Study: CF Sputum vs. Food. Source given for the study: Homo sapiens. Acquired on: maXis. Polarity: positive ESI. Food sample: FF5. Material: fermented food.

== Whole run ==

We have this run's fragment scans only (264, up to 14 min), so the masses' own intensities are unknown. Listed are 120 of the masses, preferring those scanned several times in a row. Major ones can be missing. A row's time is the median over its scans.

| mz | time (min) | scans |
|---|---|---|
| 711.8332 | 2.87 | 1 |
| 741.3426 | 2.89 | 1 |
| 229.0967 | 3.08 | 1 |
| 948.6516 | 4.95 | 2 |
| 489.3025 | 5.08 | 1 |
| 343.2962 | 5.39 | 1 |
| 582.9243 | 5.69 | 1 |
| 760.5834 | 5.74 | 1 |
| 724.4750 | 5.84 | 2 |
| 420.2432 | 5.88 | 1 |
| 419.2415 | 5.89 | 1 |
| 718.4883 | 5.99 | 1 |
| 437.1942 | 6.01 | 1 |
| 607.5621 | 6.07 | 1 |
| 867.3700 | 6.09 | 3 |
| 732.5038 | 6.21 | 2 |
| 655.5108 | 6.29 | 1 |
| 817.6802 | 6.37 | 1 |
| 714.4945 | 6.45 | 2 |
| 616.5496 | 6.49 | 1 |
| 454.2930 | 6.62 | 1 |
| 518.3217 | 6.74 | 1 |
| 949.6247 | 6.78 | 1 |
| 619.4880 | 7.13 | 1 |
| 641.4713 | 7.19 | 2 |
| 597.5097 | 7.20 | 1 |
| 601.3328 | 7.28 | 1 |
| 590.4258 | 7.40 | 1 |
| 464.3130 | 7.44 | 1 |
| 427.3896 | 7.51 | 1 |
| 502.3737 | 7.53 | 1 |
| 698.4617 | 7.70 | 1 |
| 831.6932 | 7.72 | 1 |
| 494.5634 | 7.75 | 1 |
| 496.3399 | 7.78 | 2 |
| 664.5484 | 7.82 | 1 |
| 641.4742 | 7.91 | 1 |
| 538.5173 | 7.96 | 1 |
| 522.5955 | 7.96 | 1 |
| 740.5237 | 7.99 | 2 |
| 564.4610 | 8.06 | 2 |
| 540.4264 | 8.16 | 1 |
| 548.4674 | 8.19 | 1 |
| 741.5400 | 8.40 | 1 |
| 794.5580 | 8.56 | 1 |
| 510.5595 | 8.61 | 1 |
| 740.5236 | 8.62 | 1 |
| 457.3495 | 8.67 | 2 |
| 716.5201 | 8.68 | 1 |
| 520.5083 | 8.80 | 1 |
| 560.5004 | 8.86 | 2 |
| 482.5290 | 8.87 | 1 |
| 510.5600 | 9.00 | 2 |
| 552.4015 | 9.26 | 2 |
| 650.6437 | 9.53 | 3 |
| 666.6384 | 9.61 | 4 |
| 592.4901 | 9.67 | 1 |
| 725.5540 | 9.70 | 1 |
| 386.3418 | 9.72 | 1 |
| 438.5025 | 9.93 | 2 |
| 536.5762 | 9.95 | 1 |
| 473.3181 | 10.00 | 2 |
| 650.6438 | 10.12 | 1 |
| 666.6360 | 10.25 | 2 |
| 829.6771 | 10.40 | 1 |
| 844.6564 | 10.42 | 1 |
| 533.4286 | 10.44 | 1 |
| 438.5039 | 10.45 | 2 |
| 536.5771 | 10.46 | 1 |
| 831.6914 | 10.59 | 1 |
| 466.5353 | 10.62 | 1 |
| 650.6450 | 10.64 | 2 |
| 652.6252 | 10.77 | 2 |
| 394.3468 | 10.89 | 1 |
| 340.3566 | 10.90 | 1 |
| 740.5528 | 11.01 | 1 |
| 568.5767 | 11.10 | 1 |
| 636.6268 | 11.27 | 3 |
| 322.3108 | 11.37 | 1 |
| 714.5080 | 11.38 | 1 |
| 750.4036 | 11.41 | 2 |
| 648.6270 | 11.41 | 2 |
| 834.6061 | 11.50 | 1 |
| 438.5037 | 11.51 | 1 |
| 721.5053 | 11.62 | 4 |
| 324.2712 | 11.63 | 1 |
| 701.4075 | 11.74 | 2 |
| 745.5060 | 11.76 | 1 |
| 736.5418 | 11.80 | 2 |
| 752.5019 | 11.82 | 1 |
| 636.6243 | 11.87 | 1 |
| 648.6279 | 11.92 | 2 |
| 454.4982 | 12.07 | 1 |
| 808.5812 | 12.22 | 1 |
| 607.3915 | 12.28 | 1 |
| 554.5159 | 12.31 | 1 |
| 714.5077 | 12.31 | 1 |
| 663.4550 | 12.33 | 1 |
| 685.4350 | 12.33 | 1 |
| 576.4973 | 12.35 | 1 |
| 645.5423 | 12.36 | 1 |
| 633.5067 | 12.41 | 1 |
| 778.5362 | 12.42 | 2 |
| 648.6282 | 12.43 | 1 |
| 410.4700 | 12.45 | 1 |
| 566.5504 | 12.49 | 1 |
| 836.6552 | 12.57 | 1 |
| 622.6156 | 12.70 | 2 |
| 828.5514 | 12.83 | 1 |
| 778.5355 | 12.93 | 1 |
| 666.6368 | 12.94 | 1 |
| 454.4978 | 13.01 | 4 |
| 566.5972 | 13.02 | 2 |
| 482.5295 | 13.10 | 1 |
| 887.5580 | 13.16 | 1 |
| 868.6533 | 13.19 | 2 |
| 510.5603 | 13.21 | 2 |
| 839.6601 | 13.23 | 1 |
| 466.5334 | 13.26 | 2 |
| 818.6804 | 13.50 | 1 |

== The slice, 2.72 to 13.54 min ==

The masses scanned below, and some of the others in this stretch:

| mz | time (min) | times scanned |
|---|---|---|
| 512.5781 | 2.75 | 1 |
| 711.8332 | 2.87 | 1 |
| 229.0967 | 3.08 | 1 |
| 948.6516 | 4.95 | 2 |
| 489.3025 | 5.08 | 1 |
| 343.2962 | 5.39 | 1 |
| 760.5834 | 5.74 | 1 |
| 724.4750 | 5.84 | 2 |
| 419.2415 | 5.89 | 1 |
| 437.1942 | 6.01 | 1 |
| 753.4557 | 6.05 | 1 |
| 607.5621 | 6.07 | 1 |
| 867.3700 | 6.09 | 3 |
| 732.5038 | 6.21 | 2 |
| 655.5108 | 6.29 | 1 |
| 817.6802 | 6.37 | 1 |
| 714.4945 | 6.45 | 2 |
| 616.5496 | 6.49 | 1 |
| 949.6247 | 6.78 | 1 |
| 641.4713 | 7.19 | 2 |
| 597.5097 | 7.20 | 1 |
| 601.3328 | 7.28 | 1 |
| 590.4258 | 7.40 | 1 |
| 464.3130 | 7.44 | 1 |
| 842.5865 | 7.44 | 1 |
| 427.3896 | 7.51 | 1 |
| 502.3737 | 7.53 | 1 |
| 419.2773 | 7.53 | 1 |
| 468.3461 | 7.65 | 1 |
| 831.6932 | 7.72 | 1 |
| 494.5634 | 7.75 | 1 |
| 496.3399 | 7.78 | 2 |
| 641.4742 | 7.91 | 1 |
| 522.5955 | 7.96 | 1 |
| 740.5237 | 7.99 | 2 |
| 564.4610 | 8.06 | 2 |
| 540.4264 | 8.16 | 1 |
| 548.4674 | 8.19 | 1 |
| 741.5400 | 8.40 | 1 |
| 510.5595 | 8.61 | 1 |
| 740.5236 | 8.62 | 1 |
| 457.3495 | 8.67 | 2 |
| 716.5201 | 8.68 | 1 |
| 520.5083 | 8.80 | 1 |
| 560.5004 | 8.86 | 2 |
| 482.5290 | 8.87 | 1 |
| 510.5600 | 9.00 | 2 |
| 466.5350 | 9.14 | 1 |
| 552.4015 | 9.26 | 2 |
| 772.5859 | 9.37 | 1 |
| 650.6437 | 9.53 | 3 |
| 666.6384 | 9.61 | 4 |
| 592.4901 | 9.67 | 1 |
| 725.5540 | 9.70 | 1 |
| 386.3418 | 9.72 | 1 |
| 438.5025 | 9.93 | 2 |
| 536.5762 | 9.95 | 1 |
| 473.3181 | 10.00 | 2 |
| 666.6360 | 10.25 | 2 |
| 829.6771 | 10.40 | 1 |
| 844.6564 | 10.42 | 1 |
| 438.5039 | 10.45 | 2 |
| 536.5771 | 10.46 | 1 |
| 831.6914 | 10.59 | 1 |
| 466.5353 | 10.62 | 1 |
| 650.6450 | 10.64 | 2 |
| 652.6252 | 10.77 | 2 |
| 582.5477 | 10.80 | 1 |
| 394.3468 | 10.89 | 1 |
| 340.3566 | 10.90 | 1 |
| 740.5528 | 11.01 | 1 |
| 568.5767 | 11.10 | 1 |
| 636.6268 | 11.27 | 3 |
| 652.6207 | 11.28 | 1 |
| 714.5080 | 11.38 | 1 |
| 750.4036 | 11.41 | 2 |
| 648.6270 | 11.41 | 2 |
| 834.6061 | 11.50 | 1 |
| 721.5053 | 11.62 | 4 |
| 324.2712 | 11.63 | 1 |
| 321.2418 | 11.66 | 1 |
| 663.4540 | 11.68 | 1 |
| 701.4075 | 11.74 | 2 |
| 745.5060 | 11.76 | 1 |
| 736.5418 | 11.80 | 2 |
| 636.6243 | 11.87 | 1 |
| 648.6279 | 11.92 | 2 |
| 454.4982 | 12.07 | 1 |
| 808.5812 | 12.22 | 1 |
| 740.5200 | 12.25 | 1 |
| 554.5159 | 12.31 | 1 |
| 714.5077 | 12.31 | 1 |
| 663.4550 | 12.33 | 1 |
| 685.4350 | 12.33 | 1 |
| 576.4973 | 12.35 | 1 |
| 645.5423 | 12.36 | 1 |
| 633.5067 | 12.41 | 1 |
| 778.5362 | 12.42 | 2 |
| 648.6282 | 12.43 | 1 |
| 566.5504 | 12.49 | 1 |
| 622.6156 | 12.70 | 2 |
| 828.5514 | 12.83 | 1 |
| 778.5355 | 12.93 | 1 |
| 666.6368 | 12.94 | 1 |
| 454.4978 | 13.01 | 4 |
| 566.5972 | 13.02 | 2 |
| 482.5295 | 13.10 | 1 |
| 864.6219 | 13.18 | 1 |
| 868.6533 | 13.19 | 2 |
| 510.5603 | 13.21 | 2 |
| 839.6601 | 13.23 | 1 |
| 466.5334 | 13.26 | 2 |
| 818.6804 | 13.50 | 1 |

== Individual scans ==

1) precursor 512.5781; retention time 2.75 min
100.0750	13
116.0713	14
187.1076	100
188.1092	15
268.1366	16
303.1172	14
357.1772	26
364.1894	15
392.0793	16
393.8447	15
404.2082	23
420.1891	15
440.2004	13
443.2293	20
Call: Low-mass fragments fit 116.0713 C5H10NO2+. Formula: undetermined. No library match.

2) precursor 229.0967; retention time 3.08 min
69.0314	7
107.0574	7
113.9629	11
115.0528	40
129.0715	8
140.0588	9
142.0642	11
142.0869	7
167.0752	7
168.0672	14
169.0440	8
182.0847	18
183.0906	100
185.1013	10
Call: Tentative composition C13H13N2O2+.

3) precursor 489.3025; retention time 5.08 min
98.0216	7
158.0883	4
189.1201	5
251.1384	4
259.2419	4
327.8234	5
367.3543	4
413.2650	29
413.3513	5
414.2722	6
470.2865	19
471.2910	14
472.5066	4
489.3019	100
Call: Precursor loses H2O to 471.2910, C2H5NO2 to 414.2722. Formula: undetermined. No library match.

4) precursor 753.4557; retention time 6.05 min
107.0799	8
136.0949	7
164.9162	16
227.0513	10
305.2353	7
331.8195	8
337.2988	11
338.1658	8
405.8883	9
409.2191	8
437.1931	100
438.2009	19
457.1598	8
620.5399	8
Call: Tentative composition C42H66NaO10+. A better scan would help confirm this. Estimated probability 0.75.
Fragment ions: 438.2009 C24H31NaO6+•; 437.1931 C24H30NaO6+; 409.2191 C20H34NaO7+

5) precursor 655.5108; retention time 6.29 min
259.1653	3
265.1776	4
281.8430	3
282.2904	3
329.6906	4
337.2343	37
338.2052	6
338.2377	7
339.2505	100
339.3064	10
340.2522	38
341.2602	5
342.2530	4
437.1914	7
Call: Tentative composition C36H72NaO8+. A better scan would help confirm this. Estimated probability 0.84.
Fragment ions: 339.3064 C25H39+; 339.2505 C18H36NaO4+; 337.2343 C18H34NaO4+

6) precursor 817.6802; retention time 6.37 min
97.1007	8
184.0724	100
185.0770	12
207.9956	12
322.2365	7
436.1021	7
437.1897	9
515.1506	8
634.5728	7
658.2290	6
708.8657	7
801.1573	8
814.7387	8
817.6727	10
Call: Probably PC O-38:2, C46H90NO7P, as [M+NH4]+. Estimated probability 0.74.
Fragment ions: 817.6727 precursor; 97.1007 C7H13+

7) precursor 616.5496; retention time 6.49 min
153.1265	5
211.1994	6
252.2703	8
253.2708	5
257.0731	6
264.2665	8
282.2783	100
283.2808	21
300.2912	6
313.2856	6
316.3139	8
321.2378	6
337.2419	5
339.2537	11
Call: Ranked ion formulas (unconfirmed): C36H74NO6+ 0.37. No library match.

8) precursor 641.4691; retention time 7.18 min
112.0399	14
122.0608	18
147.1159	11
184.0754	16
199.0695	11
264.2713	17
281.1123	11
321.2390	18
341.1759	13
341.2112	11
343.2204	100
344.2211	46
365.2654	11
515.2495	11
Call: Low-mass fragments fit 122.0608 C7H8NO+, 112.0399 C5H6NO2+. Formula: undetermined. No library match.

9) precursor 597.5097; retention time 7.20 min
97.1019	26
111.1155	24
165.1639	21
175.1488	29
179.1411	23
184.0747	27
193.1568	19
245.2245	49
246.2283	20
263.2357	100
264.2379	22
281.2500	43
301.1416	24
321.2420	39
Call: Tentative composition C36H69O6+. A better scan would help confirm this.

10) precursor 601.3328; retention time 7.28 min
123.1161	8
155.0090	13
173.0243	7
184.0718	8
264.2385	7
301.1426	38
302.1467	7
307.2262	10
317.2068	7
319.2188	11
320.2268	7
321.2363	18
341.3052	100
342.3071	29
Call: Probably LPI 18:0, C27H53O12P, as [M+H]+. A better scan would help confirm this. Estimated probability 0.70.
Fragment ions: 341.3052 C21H41O3+; 307.2262 C19H31O3+; 123.1161 C9H15+

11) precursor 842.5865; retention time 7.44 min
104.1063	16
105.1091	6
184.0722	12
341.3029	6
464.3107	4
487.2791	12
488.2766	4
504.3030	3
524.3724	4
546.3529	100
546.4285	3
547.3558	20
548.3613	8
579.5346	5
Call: Tentative composition C46H85NO10P+. A better scan would help confirm this. Estimated probability 0.75.
Fragment ions: 579.5346 C37H71O4+; 524.3724 C26H55NO7P+; 104.1063 C5H14NO+

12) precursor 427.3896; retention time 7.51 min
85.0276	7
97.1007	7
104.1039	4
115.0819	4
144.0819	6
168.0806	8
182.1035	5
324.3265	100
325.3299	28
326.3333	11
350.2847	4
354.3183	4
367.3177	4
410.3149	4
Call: Ion C25H51N2O3+, likely [M+H]+ of C25H50N2O3; structure open. Estimated probability 0.77.
Fragment ions: 324.3265 C21H42NO+; 144.0819 C10H10N+; 97.1007 C7H13+; 85.0276 C4H5O2+
Candidates for C25H50N2O3 [M+H]+, with the chance of each: carboxymethyl-dimethyl-[3-(octadecanoylamino)propyl]azanium, CCCCCCCCCCCCCCCCCC(=O)NCCC[N+](C)(C)CC(=O)[O-]: 0.20; CC(C)CCCCCCCCCCCCCCC(=O)NCCC[N+](C)(C)CC(=O)[O-]: 0.04; none of these: 0.76

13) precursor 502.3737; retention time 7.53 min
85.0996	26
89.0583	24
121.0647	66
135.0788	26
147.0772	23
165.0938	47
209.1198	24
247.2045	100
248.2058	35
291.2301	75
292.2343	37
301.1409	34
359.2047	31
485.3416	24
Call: Composition C27H52NO7+; not identified further. A better scan would help confirm this.

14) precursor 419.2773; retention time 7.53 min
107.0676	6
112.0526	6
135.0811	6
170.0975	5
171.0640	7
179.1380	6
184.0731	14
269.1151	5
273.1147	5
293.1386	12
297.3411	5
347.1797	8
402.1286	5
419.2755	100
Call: Low-mass fragments fit 170.0975 C12H12N+, 135.0811 C9H11O+. Formula: undetermined. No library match.

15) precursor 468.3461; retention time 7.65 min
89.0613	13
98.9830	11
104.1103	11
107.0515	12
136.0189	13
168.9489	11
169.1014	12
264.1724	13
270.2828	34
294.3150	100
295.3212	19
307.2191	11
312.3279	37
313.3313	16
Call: Tentative composition C23H51NO6P+. A better scan would help confirm this.

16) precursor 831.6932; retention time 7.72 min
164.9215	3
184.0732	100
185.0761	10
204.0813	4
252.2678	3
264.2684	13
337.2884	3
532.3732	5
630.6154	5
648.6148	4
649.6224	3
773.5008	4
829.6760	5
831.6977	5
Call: Tentative composition C47H96N2O7P+. Estimated probability 0.57.
Fragment ions: 831.6977 precursor; 264.2684 C18H34N+; 204.0813 C15H10N+

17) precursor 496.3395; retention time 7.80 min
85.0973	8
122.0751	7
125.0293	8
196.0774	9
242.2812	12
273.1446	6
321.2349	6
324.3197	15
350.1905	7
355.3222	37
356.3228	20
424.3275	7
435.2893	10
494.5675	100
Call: Tentative composition C24H51NO7P+.

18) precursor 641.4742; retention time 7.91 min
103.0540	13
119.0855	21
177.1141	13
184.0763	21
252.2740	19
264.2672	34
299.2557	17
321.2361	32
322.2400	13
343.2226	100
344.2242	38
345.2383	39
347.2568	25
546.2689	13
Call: Low-mass fragments fit 119.0855 C9H11+, 103.0540 C8H7+. Formula: undetermined. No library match.

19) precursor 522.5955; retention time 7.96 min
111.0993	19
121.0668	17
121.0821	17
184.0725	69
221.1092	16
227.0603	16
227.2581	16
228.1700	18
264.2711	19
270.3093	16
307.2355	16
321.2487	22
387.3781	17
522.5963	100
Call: Formula: undetermined. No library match.

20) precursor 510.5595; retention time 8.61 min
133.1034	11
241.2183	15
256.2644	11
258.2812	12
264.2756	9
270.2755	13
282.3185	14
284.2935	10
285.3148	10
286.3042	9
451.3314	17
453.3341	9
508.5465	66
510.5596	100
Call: Tentative composition C34H72NO+. A better scan would help confirm this.

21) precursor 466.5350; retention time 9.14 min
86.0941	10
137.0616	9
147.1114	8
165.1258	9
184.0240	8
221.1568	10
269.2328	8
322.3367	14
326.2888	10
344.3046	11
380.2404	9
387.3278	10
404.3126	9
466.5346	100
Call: Tentative composition C32H68N+. A better scan would help confirm this.

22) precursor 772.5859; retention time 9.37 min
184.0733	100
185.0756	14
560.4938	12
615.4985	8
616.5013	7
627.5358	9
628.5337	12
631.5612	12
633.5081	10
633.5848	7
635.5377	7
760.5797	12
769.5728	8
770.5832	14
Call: Tentative composition C43H83NO8P+. Estimated probability 0.88. Likely class: Glycerophospholipids.
Fragment ions: 635.5377 C36H76O6P+; 633.5848 C41H77O4+; 628.5337 C40H70NO4+; 627.5358 C41H71O4+

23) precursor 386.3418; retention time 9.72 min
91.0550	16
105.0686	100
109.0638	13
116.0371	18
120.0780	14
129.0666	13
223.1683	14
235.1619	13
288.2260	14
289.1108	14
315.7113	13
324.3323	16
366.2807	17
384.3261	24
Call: Low-mass fragments fit 91.0550 C7H7+. Often a marker: 91.0550 (benzyl or tropylium); isomers are possible. Formula: undetermined. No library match.

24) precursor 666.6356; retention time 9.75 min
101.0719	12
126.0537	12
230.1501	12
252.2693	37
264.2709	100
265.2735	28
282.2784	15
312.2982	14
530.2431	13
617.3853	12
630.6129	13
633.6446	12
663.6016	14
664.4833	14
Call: Composition C42H84NO4+; not identified further. A better scan would help confirm this.

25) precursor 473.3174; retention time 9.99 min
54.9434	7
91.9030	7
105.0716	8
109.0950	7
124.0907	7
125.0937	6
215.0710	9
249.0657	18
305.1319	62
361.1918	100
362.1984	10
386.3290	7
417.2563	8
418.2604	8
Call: Tentative composition C29H46O3P+. Estimated probability 0.54.
Fragment ions: 417.2563 C25H38O3P+ (C4H8 lost); 361.1918 C21H30O3P+; 305.1319 C17H22O3P+

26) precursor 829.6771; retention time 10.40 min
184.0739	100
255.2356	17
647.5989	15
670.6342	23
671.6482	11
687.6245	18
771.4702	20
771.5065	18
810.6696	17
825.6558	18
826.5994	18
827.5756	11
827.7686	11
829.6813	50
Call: Tentative composition C47H94N2O7P+. A better scan would help confirm this.

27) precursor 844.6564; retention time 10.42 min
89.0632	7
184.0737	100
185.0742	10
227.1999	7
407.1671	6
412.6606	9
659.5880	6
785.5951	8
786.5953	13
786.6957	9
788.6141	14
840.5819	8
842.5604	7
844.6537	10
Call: Tentative composition C51H91NO6P+.
Fragment ions: 844.6537 precursor; 786.5953 C48H83O6P+•; 227.1999 C14H27O2+

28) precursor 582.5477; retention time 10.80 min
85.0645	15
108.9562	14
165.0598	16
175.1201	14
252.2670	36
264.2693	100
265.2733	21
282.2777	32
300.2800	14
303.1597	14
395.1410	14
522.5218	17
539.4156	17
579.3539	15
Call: A weak lead: Cer 36:1;O3, C36H71NO4, [M+H]+.

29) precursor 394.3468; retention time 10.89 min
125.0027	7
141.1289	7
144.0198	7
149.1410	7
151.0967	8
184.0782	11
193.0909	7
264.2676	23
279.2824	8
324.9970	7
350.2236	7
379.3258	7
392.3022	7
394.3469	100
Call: Composition C28H44N+; not identified further. A better scan would help confirm this.

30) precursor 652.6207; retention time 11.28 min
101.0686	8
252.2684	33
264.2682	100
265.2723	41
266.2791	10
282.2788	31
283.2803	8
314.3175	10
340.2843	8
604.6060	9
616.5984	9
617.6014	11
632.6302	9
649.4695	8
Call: Ion C41H82NO4+, likely [M+H]+ of C41H81NO4; structure open. A better scan would help confirm this. Estimated probability 0.76.
Fragment ions: 604.6060 C40H78NO2+ (CH4O2 lost); 340.2843 C20H38NO3+; 282.2788 C18H36NO+; 264.2682 C18H34N+; 252.2684 C17H34N+

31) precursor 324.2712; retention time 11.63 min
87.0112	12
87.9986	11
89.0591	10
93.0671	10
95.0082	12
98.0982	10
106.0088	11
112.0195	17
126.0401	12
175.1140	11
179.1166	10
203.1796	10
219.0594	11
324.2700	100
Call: Low-mass fragments fit 89.0591 C4H9O2+. Often a marker: 89.0591 (polyethylene glycol unit); isomers are possible. Formula: undetermined. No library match.

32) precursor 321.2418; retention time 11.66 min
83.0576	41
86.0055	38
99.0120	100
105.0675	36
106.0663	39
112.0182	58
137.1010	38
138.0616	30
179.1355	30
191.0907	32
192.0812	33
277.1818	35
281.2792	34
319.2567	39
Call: Tentative composition C20H33O3+. Some main peaks are unassigned, so the spectrum may be mixed.

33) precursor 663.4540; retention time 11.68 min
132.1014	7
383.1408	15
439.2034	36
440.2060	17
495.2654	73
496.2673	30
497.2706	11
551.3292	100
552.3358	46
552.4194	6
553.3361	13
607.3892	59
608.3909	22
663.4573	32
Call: Likely Tris(2,4-di-tert-butylphenyl)phosphate, CC(C)(C)c1ccc(OP(=O)(Oc2ccc(C(C)(C)C)cc2C(C)(C)C)Oc2ccc(C(C)(C)C)cc2C(C)(C)C)c(C(C)(C)C)c1 (C42H63O4P, [M+H]+). Estimated probability 0.80. Likely class: Organic phosphoric acids and derivatives.
Fragment ions: 663.4573 precursor; 607.3892 C38H56O4P+ (C4H8 lost); 552.3358 C34H49O4P+•; 551.3292 C34H48O4P+; 495.2654 C30H40O4P+; 439.2034 C26H32O4P+; 383.1408 C22H24O4P+
Candidates for C42H63O4P [M+H]+, with the chance of each: Tris(2,4-di-tert-butylphenyl)phosphate, CC(C)(C)c1ccc(OP(=O)(Oc2ccc(C(C)(C)C)cc2C(C)(C)C)Oc2ccc(C(C)(C)C)cc2C(C)(C)C)c(C(C)(C)C)c1: 0.80; none of these: 0.20

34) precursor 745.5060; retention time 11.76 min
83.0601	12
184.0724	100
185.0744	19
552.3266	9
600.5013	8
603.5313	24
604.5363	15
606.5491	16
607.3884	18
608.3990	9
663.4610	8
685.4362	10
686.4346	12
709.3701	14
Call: Precursor loses C3H9N to 686.4346. Low-mass fragments fit 83.0601 C4H7N2+. Formula: undetermined. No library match.

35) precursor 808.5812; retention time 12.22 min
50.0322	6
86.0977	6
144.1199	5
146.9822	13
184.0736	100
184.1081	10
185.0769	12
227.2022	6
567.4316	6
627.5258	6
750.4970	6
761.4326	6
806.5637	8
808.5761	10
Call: Tentative composition C44H84NNaO8P+. Estimated probability 0.62. Likely class: Glycerophospholipids.
Fragment ions: 808.5761 precursor; 146.9822 C2H5NaO4P+

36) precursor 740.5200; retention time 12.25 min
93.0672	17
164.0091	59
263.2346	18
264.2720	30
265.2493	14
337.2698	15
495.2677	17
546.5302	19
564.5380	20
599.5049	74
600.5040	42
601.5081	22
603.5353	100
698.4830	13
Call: A weak lead: PE 34:1, C39H76NO8P, [M+Na]+. Estimated probability 0.54.
Fragment ions: 603.5353 C37H72NaO4+; 265.2493 C16H34NaO+; 263.2346 C16H32NaO+; 164.0091 C2H8NNaO4P+

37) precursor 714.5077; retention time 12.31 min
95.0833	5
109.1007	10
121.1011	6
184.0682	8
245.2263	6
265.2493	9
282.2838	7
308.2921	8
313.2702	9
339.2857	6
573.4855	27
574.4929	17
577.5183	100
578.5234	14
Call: Composition C39H73NO8P+; not identified further. Estimated probability 0.95. Likely class: Glycerophospholipids. A better scan would help confirm this.
Fragment ions: 577.5183 C37H69O4+; 245.2263 C18H29+; 121.1011 C9H13+; 109.1007 C8H13+

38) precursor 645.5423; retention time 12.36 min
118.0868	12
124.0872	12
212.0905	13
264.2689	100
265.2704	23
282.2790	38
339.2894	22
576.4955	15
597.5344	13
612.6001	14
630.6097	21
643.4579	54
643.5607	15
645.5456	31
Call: Tentative composition C39H74NaO5+. The call may need more than this one scan. Some main peaks are unassigned, so the spectrum may be mixed.

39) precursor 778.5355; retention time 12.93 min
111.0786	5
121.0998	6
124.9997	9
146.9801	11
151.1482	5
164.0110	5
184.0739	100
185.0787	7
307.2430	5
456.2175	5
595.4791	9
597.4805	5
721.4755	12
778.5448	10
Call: Ion C44H77NO8P+, likely [M+H]+ of C44H76NO8P; structure open. Estimated probability 0.74. Likely class: Glycerophospholipids.
Fragment ions: 778.5448 precursor; 456.2175 C22H35NO7P+; 307.2430 C23H31+; 164.0110 C4H7NO4P+; 151.1482 C11H19+; 124.9997 C2H6O4P+

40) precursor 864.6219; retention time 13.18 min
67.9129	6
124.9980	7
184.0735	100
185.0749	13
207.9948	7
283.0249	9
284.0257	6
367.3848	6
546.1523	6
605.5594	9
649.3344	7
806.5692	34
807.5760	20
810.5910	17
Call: Precursor loses 3 H2O to 810.5910. Formula: undetermined. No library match.

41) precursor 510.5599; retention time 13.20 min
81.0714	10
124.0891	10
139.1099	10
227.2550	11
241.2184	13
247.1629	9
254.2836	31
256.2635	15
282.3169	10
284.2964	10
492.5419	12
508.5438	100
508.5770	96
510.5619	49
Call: Tentative composition C34H72NO+.

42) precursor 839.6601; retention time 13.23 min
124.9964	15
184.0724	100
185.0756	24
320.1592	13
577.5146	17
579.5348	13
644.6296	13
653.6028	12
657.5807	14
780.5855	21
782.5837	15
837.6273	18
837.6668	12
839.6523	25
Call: A weak lead: PC O-40:5, C48H88NO7P, [M+NH4]+. A better scan would help confirm this. Estimated probability 0.67.
Fragment ions: 653.6028 C41H82O3P+; 579.5348 C37H71O4+

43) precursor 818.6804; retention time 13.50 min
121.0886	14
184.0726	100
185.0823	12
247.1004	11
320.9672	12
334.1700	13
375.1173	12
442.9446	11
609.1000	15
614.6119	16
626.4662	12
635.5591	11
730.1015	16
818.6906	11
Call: A weak lead: PC O-38:2, C46H90NO7P, [M+NH4]+. What was isolated is the M+1 isotope of that ion. Estimated probability 0.64.

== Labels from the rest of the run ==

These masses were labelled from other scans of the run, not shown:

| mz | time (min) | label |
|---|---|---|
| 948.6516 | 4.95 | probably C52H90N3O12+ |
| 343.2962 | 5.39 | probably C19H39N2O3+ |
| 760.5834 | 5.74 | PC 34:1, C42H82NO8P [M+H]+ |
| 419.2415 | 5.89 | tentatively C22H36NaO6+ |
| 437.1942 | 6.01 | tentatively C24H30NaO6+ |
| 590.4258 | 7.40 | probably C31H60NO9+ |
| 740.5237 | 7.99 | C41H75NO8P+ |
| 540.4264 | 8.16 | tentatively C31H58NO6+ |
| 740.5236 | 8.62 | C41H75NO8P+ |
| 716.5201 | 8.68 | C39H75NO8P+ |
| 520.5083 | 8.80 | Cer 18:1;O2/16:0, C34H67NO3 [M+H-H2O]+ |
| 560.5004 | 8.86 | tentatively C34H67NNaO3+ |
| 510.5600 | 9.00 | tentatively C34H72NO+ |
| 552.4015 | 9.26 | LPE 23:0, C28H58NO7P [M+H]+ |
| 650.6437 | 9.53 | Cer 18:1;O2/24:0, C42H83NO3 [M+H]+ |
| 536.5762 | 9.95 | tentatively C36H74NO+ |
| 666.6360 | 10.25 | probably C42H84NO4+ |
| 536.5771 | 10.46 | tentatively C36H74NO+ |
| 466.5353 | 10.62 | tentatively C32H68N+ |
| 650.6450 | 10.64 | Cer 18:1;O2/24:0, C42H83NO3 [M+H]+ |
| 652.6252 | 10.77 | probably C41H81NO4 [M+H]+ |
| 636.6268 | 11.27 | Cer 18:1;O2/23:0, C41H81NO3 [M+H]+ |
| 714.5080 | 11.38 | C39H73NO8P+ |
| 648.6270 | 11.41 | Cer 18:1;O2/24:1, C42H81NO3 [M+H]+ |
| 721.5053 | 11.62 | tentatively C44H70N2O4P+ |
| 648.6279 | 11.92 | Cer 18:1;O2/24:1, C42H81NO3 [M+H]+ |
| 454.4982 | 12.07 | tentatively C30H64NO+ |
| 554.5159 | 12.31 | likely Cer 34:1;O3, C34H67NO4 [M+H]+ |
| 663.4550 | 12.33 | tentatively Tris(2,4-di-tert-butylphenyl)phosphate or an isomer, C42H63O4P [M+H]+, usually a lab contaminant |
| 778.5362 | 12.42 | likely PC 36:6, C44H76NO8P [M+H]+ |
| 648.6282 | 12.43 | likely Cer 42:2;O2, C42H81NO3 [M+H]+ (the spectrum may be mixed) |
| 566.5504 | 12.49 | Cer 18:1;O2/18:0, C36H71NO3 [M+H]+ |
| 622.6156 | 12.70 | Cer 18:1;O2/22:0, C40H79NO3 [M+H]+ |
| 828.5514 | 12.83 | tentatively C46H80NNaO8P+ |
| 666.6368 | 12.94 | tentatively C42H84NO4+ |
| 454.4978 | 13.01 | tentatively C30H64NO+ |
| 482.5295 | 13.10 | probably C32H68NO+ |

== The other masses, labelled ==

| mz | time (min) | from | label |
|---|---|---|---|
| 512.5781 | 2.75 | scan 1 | unassigned |
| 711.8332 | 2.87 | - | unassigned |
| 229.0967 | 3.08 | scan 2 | tentatively C13H13N2O2+ |
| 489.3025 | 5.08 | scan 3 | unassigned |
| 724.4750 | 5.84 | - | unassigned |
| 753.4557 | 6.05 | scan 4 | tentatively C42H66NaO10+ |
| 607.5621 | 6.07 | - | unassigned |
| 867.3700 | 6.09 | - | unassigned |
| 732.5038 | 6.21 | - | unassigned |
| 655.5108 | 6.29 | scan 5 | tentatively C36H72NaO8+ |
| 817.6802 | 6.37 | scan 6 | likely PC O-38:2, C46H90NO7P [M+NH4]+ |
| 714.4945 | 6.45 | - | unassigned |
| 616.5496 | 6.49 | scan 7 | unassigned |
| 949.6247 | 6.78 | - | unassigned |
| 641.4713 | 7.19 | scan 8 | unassigned |
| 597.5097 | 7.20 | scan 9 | tentatively C36H69O6+ |
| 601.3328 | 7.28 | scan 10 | likely LPI 18:0, C27H53O12P [M+H]+ |
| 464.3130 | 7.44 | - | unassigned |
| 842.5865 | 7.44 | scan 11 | tentatively C46H85NO10P+ |
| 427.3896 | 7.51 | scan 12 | probably C25H50N2O3 [M+H]+ |
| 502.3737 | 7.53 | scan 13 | probably C27H52NO7+ |
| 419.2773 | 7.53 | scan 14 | unassigned |
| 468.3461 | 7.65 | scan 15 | tentatively C23H51NO6P+ |
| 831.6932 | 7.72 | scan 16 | tentatively C47H96N2O7P+ |
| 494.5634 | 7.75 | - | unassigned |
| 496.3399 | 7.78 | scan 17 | tentatively C24H51NO7P+ |
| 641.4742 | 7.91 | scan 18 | unassigned |
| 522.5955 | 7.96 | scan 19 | unassigned |
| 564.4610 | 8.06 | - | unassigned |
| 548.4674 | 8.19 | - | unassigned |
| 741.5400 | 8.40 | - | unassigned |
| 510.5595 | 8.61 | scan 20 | tentatively C34H72NO+ |
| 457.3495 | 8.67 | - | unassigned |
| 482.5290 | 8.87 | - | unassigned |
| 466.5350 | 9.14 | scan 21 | tentatively C32H68N+ |
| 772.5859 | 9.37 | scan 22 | tentatively C43H83NO8P+ |
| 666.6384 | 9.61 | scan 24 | probably C42H84NO4+ |
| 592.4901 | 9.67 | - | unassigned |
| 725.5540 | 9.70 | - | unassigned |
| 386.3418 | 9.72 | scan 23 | unassigned |
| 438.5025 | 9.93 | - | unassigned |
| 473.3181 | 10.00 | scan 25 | tentatively C29H46O3P+ |
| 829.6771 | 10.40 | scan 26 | tentatively C47H94N2O7P+ |
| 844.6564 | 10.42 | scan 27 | tentatively C51H91NO6P+ |
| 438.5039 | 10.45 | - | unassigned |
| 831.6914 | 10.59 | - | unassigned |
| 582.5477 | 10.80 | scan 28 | tentatively Cer 36:1;O3, C36H71NO4 [M+H]+ |
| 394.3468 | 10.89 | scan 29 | probably C28H44N+ |
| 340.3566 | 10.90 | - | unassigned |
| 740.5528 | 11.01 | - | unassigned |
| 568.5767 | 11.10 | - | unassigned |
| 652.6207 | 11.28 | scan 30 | probably C41H81NO4 [M+H]+ |
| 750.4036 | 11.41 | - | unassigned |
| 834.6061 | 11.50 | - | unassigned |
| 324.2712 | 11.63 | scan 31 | unassigned |
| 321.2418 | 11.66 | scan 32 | tentatively C20H33O3+ (the spectrum may be mixed) |
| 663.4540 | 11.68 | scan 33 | likely Tris(2,4-di-tert-butylphenyl)phosphate, C42H63O4P [M+H]+, usually a lab contaminant |
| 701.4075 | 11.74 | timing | probably [M+K]+ of the molecule that gives 663.4540 (likely Tris(2,4-di-tert-butylphenyl)phosphate), usually a lab contaminant |
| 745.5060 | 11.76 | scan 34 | unassigned |
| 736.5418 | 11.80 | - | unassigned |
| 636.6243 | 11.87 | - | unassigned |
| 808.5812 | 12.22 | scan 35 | tentatively C44H84NNaO8P+ |
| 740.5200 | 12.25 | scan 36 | tentatively PE 34:1, C39H76NO8P [M+Na]+ |
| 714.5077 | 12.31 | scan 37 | probably C39H73NO8P+ |
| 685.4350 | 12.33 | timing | probably [M+Na]+ of the molecule that gives 663.4550 (tentatively Tris(2,4-di-tert-butylphenyl)phosphate or an isomer), usually a lab contaminant |
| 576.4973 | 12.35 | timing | probably [M+Na]+ of the molecule that gives 554.5159 (likely Cer 34:1;O3) |
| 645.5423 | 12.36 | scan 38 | tentatively C39H74NaO5+ (the spectrum may be mixed) |
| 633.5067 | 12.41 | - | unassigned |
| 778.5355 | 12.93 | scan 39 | probably C44H76NO8P [M+H]+ |
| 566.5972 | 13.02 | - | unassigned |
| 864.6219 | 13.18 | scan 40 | unassigned |
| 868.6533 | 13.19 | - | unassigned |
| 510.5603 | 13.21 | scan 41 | tentatively C34H72NO+ |
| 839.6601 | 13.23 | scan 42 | tentatively PC O-40:5, C48H88NO7P [M+NH4]+ |
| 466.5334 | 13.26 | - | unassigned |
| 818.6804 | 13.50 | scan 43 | perhaps an isotope peak of C46H94N2O7P+ |

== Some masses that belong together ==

- At 11.68 min, 2 masses probably come from one molecule, likely Tris(2,4-di-tert-butylphenyl)phosphate (C42H63O4P), usually a lab contaminant: 663.4540 [M+H]+ and 701.4075 [M+K]+.
- At 12.31 min, 2 masses probably come from one molecule, likely Cer 34:1;O3 (C34H67NO4): 554.5159 [M+H]+ and 576.4973 [M+Na]+.
- At 12.33 min, 2 masses probably come from one molecule, tentatively Tris(2,4-di-tert-butylphenyl)phosphate or an isomer (C42H63O4P), usually a lab contaminant: 663.4550 [M+H]+ and 685.4350 [M+Na]+.